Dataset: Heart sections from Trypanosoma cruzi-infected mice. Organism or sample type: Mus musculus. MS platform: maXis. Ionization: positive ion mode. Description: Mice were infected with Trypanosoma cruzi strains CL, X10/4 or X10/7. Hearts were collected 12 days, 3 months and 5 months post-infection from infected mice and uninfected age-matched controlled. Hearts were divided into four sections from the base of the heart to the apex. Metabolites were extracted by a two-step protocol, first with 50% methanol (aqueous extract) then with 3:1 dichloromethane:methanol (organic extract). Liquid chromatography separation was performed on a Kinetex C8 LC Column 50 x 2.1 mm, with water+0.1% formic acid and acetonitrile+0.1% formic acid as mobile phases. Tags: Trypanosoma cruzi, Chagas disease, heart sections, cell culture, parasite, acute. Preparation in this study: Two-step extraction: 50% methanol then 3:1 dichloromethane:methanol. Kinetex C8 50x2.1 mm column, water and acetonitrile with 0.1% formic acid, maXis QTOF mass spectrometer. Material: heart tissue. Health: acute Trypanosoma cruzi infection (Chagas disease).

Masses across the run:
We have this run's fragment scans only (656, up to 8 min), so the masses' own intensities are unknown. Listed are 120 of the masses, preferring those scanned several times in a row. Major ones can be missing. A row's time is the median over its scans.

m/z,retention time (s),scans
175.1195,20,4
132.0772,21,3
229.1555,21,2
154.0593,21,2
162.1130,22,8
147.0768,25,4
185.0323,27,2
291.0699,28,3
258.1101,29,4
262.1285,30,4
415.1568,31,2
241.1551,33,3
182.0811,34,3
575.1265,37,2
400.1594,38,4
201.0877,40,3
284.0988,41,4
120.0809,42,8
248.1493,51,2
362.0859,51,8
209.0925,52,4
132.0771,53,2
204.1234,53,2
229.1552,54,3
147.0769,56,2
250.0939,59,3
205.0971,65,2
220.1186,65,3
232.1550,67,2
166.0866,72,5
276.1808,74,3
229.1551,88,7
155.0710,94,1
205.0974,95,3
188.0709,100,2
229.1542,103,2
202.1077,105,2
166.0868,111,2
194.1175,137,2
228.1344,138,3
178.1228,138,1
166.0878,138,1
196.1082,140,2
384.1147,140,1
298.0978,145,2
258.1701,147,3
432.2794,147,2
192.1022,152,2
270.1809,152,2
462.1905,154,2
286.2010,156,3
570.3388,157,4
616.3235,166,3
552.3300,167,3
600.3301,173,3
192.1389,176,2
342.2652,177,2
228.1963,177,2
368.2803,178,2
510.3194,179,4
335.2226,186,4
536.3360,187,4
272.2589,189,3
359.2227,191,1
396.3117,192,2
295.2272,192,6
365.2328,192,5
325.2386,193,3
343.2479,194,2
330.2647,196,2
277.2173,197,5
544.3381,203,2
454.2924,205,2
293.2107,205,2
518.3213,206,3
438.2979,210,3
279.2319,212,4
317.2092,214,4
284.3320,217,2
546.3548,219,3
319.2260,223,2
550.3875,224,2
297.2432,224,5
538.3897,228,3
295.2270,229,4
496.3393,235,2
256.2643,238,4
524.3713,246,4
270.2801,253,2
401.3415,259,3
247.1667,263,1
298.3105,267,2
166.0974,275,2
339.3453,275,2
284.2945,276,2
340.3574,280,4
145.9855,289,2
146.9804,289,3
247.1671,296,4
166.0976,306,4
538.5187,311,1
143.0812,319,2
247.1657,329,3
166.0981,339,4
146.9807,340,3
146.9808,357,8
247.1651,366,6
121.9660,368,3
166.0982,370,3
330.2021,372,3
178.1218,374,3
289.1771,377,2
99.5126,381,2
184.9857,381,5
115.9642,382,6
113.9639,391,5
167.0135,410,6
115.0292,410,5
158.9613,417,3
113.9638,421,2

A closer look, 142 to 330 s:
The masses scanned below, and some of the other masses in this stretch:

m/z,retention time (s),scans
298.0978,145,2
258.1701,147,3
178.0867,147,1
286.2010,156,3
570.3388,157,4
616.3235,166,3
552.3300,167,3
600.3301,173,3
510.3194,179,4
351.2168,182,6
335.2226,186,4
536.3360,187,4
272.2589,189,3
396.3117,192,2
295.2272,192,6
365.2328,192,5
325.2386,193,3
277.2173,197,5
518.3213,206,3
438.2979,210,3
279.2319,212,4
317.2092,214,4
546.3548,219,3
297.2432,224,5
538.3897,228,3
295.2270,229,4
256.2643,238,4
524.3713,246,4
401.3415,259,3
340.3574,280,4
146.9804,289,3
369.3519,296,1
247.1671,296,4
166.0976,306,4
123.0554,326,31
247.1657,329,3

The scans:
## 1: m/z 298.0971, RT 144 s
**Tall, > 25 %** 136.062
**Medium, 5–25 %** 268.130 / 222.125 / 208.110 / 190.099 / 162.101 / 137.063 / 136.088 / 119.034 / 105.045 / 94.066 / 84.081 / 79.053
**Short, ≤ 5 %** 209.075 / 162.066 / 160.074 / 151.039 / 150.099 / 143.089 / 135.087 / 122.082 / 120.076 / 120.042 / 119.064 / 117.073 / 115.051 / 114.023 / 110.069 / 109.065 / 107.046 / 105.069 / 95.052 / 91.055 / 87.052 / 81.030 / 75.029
5'-methylthioadenosine, CSCC1OC(n2cnc3c(N)ncnc32)C(O)C1O or a close isomer (C11H15N5O3S, [M+H]+).
Peak formulas, by exact mass: 222.125 C11H16N3O2+; 208.110 C10H14N3O2+; 190.099 C10H12N3O+; 136.088 C7H10N3+; 136.062 C5H6N5+; 119.034 C5H3N4+; 115.051 C4H7N2O2+; 105.069 C8H9+; 105.045 C6H5N2+; 94.066 C6H8N+; 91.055 C7H7+; 84.081 C5H10N+; 79.053 C6H7+
Possible structures for C11H15N5O3S [M+H]+ (probability): 5'-methylthioadenosine, CSCC1OC(n2cnc3c(N)ncnc32)C(O)C1O: 0.48; other: 0.52

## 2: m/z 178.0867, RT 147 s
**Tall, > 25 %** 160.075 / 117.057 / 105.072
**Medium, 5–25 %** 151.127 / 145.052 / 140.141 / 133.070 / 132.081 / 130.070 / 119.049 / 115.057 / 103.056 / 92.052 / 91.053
Likely formula C10H11NO2 ([M+H]+, ion C10H12NO2+).
Peak formulas, by exact mass: 160.075 C10H10NO+; 132.081 C9H10N+; 119.049 C8H7O+; 103.056 C8H7+; 91.053 C7H7+
Possible structures for C10H11NO2 [M+H]+ (probability): 3-[2-(methylamino)phenyl]prop-2-enoic acid, CNc1ccccc1C=CC(=O)O: 0.33; other: 0.67

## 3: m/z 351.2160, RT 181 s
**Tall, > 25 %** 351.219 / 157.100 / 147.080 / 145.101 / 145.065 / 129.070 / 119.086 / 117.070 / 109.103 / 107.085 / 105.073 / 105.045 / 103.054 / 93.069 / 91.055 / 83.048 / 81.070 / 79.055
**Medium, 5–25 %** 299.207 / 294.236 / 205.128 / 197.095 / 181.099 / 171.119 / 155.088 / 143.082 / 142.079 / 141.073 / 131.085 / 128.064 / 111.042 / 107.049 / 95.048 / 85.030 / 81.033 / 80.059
The ion is C20H31O5+.
Peak formulas, by exact mass: 351.219 C20H31O5+ (precursor); 157.100 C12H13+; 147.080 C10H11O+; 145.101 C11H13+; 145.065 C10H9O+; 131.085 C10H11+; 129.070 C10H9+; 119.086 C9H11+; 117.070 C9H9+; 107.085 C8H11+; 107.049 C7H7O+; 103.054 C8H7+; 95.048 C6H7O+; 93.069 C7H9+; 91.055 C7H7+; 85.030 C4H5O2+; 83.048 C5H7O+; 81.070 C6H9+; 81.033 C5H5O+; 79.055 C6H7+
Possible structures for C20H30O5 [M+H]+ (probability): 15-dehydro-prostaglandin I2, CCCCCC(=O)C=CC1C(O)CC2OC(=CCCCC(=O)O)CC21: 0.08; other: 0.92

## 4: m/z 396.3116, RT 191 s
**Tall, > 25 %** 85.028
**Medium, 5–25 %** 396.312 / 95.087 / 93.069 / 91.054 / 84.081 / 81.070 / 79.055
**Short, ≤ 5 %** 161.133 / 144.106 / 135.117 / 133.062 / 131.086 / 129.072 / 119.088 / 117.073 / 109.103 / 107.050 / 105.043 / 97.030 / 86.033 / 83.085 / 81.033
The ion is C23H42NO4+. Likely class: Fatty Acyls.
Peak formulas, by exact mass: 396.312 C23H42NO4+ (precursor); 107.050 C7H7O+; 95.087 C7H11+; 93.069 C7H9+; 91.054 C7H7+; 85.028 C4H5O2+; 84.081 C5H10N+; 81.070 C6H9+; 81.033 C5H5O+; 79.055 C6H7+

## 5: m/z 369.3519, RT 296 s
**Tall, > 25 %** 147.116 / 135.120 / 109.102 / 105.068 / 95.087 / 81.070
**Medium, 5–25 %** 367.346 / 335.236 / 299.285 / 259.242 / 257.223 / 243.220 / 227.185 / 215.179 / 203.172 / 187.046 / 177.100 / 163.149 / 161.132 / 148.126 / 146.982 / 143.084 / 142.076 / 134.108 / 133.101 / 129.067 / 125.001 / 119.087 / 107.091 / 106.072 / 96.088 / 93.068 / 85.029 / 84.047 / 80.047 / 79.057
The ion is C27H45+. Likely class: Steroids and steroid derivatives.
Peak formulas, by exact mass: 259.242 C19H31+; 215.179 C16H23+; 163.149 C12H19+; 161.132 C12H17+; 147.116 C11H15+; 143.084 C11H11+; 133.101 C10H13+; 119.087 C9H11+; 109.102 C8H13+; 105.068 C8H9+; 95.087 C7H11+; 93.068 C7H9+; 81.070 C6H9+
Possible structures (probability): Cholesterol, CC(C)CCCC(C)C1CCC2C3CC=C4CC(O)CCC4(C)C3CCC12C as [M+H-H2O]+: 0.10; Cholesta-3,5-diene, CC(C)CCCC(C)C1CCC2C3CC=C4C=CCCC4(C)C3CCC12C as [M+H]+: 0.06; 5beta-cholestane-3alpha,7alpha-diol, CC(C)CCCC(C)C1CCC2C3C(O)CC4CC(O)CCC4(C)C3CCC12C as [M+H-2H2O]+: 0.05; other: 0.79

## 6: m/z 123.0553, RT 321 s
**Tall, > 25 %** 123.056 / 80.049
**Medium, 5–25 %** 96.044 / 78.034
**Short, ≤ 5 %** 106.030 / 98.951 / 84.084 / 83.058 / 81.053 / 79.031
[M+H]+ of C6H6N2O, probably Nicotinamide, NC(=O)c1cccnc1. Likely class: Pyridines and derivatives.
Peak formulas, by exact mass: 123.056 C6H7N2O+ (precursor); 96.044 C5H6NO+; 80.049 C5H6N+; 78.034 C5H4N+
Possible structures for C6H6N2O [M+H]+ (probability): Nicotinamide, NC(=O)c1cccnc1: 0.89; other: 0.11

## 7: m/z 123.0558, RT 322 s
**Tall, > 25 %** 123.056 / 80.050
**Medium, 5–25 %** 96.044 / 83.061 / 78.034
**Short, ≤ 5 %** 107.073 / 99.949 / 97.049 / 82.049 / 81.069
[M+H]+ of C6H6N2O, probably Nicotinamide, NC(=O)c1cccnc1. Likely class: Pyridines and derivatives.
Peak formulas, by exact mass: 123.056 C6H7N2O+ (precursor); 96.044 C5H6NO+; 80.050 C5H6N+; 78.034 C5H4N+
Possible structures for C6H6N2O [M+H]+ (probability): Nicotinamide, NC(=O)c1cccnc1: 0.89; other: 0.11

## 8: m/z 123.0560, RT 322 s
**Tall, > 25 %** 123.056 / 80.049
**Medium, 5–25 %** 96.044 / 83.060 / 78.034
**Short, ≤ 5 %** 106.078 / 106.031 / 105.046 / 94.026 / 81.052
[M+H]+ of C6H6N2O, probably Nicotinamide, NC(=O)c1cccnc1. Likely class: Pyridines and derivatives.
Peak formulas, by exact mass: 123.056 C6H7N2O+ (precursor); 96.044 C5H6NO+; 80.049 C5H6N+; 78.034 C5H4N+
Possible structures for C6H6N2O [M+H]+ (probability): Nicotinamide, NC(=O)c1cccnc1: 0.89; other: 0.11

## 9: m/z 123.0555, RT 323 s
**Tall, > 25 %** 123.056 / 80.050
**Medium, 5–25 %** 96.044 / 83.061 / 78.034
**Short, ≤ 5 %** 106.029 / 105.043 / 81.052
[M+H]+ of C6H6N2O, probably Nicotinamide, NC(=O)c1cccnc1. Likely class: Pyridines and derivatives.
Peak formulas, by exact mass: 123.056 C6H7N2O+ (precursor); 96.044 C5H6NO+; 80.050 C5H6N+; 78.034 C5H4N+
Possible structures for C6H6N2O [M+H]+ (probability): Nicotinamide, NC(=O)c1cccnc1: 0.90; other: 0.10

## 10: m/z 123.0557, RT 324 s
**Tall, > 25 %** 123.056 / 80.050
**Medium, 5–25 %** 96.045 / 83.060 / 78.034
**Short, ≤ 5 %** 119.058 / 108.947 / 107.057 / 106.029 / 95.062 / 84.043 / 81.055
[M+H]+ of C6H6N2O, probably Nicotinamide, NC(=O)c1cccnc1. Likely class: Pyridines and derivatives.
Peak formulas, by exact mass: 123.056 C6H7N2O+ (precursor); 106.029 C6H4NO+; 96.045 C5H6NO+; 80.050 C5H6N+; 78.034 C5H4N+
Possible structures for C6H6N2O [M+H]+ (probability): Nicotinamide, NC(=O)c1cccnc1: 0.89; other: 0.11

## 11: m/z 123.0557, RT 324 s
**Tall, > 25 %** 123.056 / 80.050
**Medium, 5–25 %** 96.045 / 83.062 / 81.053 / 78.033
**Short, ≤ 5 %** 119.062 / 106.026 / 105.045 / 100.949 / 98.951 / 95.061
[M+H]+ of C6H6N2O, probably Nicotinamide, NC(=O)c1cccnc1. Likely class: Pyridines and derivatives.
Peak formulas, by exact mass: 123.056 C6H7N2O+ (precursor); 96.045 C5H6NO+; 80.050 C5H6N+; 78.033 C5H4N+
Possible structures for C6H6N2O [M+H]+ (probability): Nicotinamide, NC(=O)c1cccnc1: 0.89; other: 0.11

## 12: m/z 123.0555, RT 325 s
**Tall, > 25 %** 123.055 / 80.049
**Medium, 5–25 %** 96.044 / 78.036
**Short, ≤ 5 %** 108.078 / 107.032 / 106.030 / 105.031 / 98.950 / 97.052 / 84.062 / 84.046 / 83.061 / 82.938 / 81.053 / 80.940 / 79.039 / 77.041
[M+H]+ of C6H6N2O, probably Nicotinamide, NC(=O)c1cccnc1. Likely class: Pyridines and derivatives. This scan alone may not settle the call.
Peak formulas, by exact mass: 123.055 C6H7N2O+ (precursor); 106.030 C6H4NO+; 96.044 C5H6NO+; 80.049 C5H6N+
Possible structures for C6H6N2O [M+H]+ (probability): Nicotinamide, NC(=O)c1cccnc1: 0.83; Isonicotinamide, NC(=O)c1ccncc1: 0.05; other: 0.12

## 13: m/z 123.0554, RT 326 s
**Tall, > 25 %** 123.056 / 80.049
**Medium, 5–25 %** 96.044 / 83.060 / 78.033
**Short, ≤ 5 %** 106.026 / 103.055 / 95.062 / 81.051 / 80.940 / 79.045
[M+H]+ of C6H6N2O, probably Nicotinamide, NC(=O)c1cccnc1. Likely class: Pyridines and derivatives.
Peak formulas, by exact mass: 123.056 C6H7N2O+ (precursor); 96.044 C5H6NO+; 80.049 C5H6N+; 78.033 C5H4N+
Possible structures for C6H6N2O [M+H]+ (probability): Nicotinamide, NC(=O)c1cccnc1: 0.89; other: 0.11

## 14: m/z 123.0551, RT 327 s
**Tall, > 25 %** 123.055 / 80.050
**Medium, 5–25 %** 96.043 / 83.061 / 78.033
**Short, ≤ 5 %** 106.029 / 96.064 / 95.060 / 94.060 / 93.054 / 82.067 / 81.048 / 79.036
[M+H]+ of C6H6N2O, probably Nicotinamide, NC(=O)c1cccnc1. Likely class: Pyridines and derivatives.
Peak formulas, by exact mass: 123.055 C6H7N2O+ (precursor); 106.029 C6H4NO+; 96.043 C5H6NO+; 80.050 C5H6N+; 78.033 C5H4N+
Possible structures for C6H6N2O [M+H]+ (probability): Nicotinamide, NC(=O)c1cccnc1: 0.88; other: 0.12

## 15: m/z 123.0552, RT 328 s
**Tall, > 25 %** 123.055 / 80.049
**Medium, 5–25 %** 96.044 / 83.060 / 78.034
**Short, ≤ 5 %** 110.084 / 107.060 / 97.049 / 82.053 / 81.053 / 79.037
[M+H]+ of C6H6N2O, probably Nicotinamide, NC(=O)c1cccnc1. Likely class: Pyridines and derivatives.
Peak formulas, by exact mass: 123.055 C6H7N2O+ (precursor); 96.044 C5H6NO+; 80.049 C5H6N+; 78.034 C5H4N+
Possible structures for C6H6N2O [M+H]+ (probability): Nicotinamide, NC(=O)c1cccnc1: 0.89; other: 0.11

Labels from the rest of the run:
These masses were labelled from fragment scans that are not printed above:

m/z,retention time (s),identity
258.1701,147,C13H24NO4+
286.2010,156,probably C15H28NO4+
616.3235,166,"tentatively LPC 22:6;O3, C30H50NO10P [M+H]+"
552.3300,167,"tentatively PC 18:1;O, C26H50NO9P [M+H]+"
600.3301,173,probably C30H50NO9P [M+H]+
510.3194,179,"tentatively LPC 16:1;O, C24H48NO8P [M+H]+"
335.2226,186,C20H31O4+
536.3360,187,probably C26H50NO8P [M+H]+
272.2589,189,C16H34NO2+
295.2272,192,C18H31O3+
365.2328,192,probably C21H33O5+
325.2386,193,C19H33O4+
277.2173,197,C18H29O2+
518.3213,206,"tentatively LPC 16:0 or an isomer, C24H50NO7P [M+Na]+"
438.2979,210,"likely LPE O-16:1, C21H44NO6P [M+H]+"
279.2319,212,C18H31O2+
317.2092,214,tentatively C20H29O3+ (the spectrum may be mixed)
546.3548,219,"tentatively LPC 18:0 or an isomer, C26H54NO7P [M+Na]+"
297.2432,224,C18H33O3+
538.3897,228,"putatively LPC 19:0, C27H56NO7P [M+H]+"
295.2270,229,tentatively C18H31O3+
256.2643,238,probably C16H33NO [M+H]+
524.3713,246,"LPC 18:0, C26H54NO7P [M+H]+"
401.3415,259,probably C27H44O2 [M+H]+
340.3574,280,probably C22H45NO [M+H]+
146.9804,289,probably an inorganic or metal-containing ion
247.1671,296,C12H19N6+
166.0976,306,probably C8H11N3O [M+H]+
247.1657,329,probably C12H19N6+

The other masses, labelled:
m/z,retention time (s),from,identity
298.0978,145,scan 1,"5'-methylthioadenosine or an isomer, C11H15N5O3S [M+H]+"
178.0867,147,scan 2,probably C10H11NO2 [M+H]+
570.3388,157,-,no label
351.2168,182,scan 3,C20H31O5+
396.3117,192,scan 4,C23H42NO4+
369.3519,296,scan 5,C27H45+
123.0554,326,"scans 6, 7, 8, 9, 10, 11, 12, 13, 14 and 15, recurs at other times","likely Nicotinamide, C6H6N2O [M+H]+ (perhaps background, or a peak's tail)"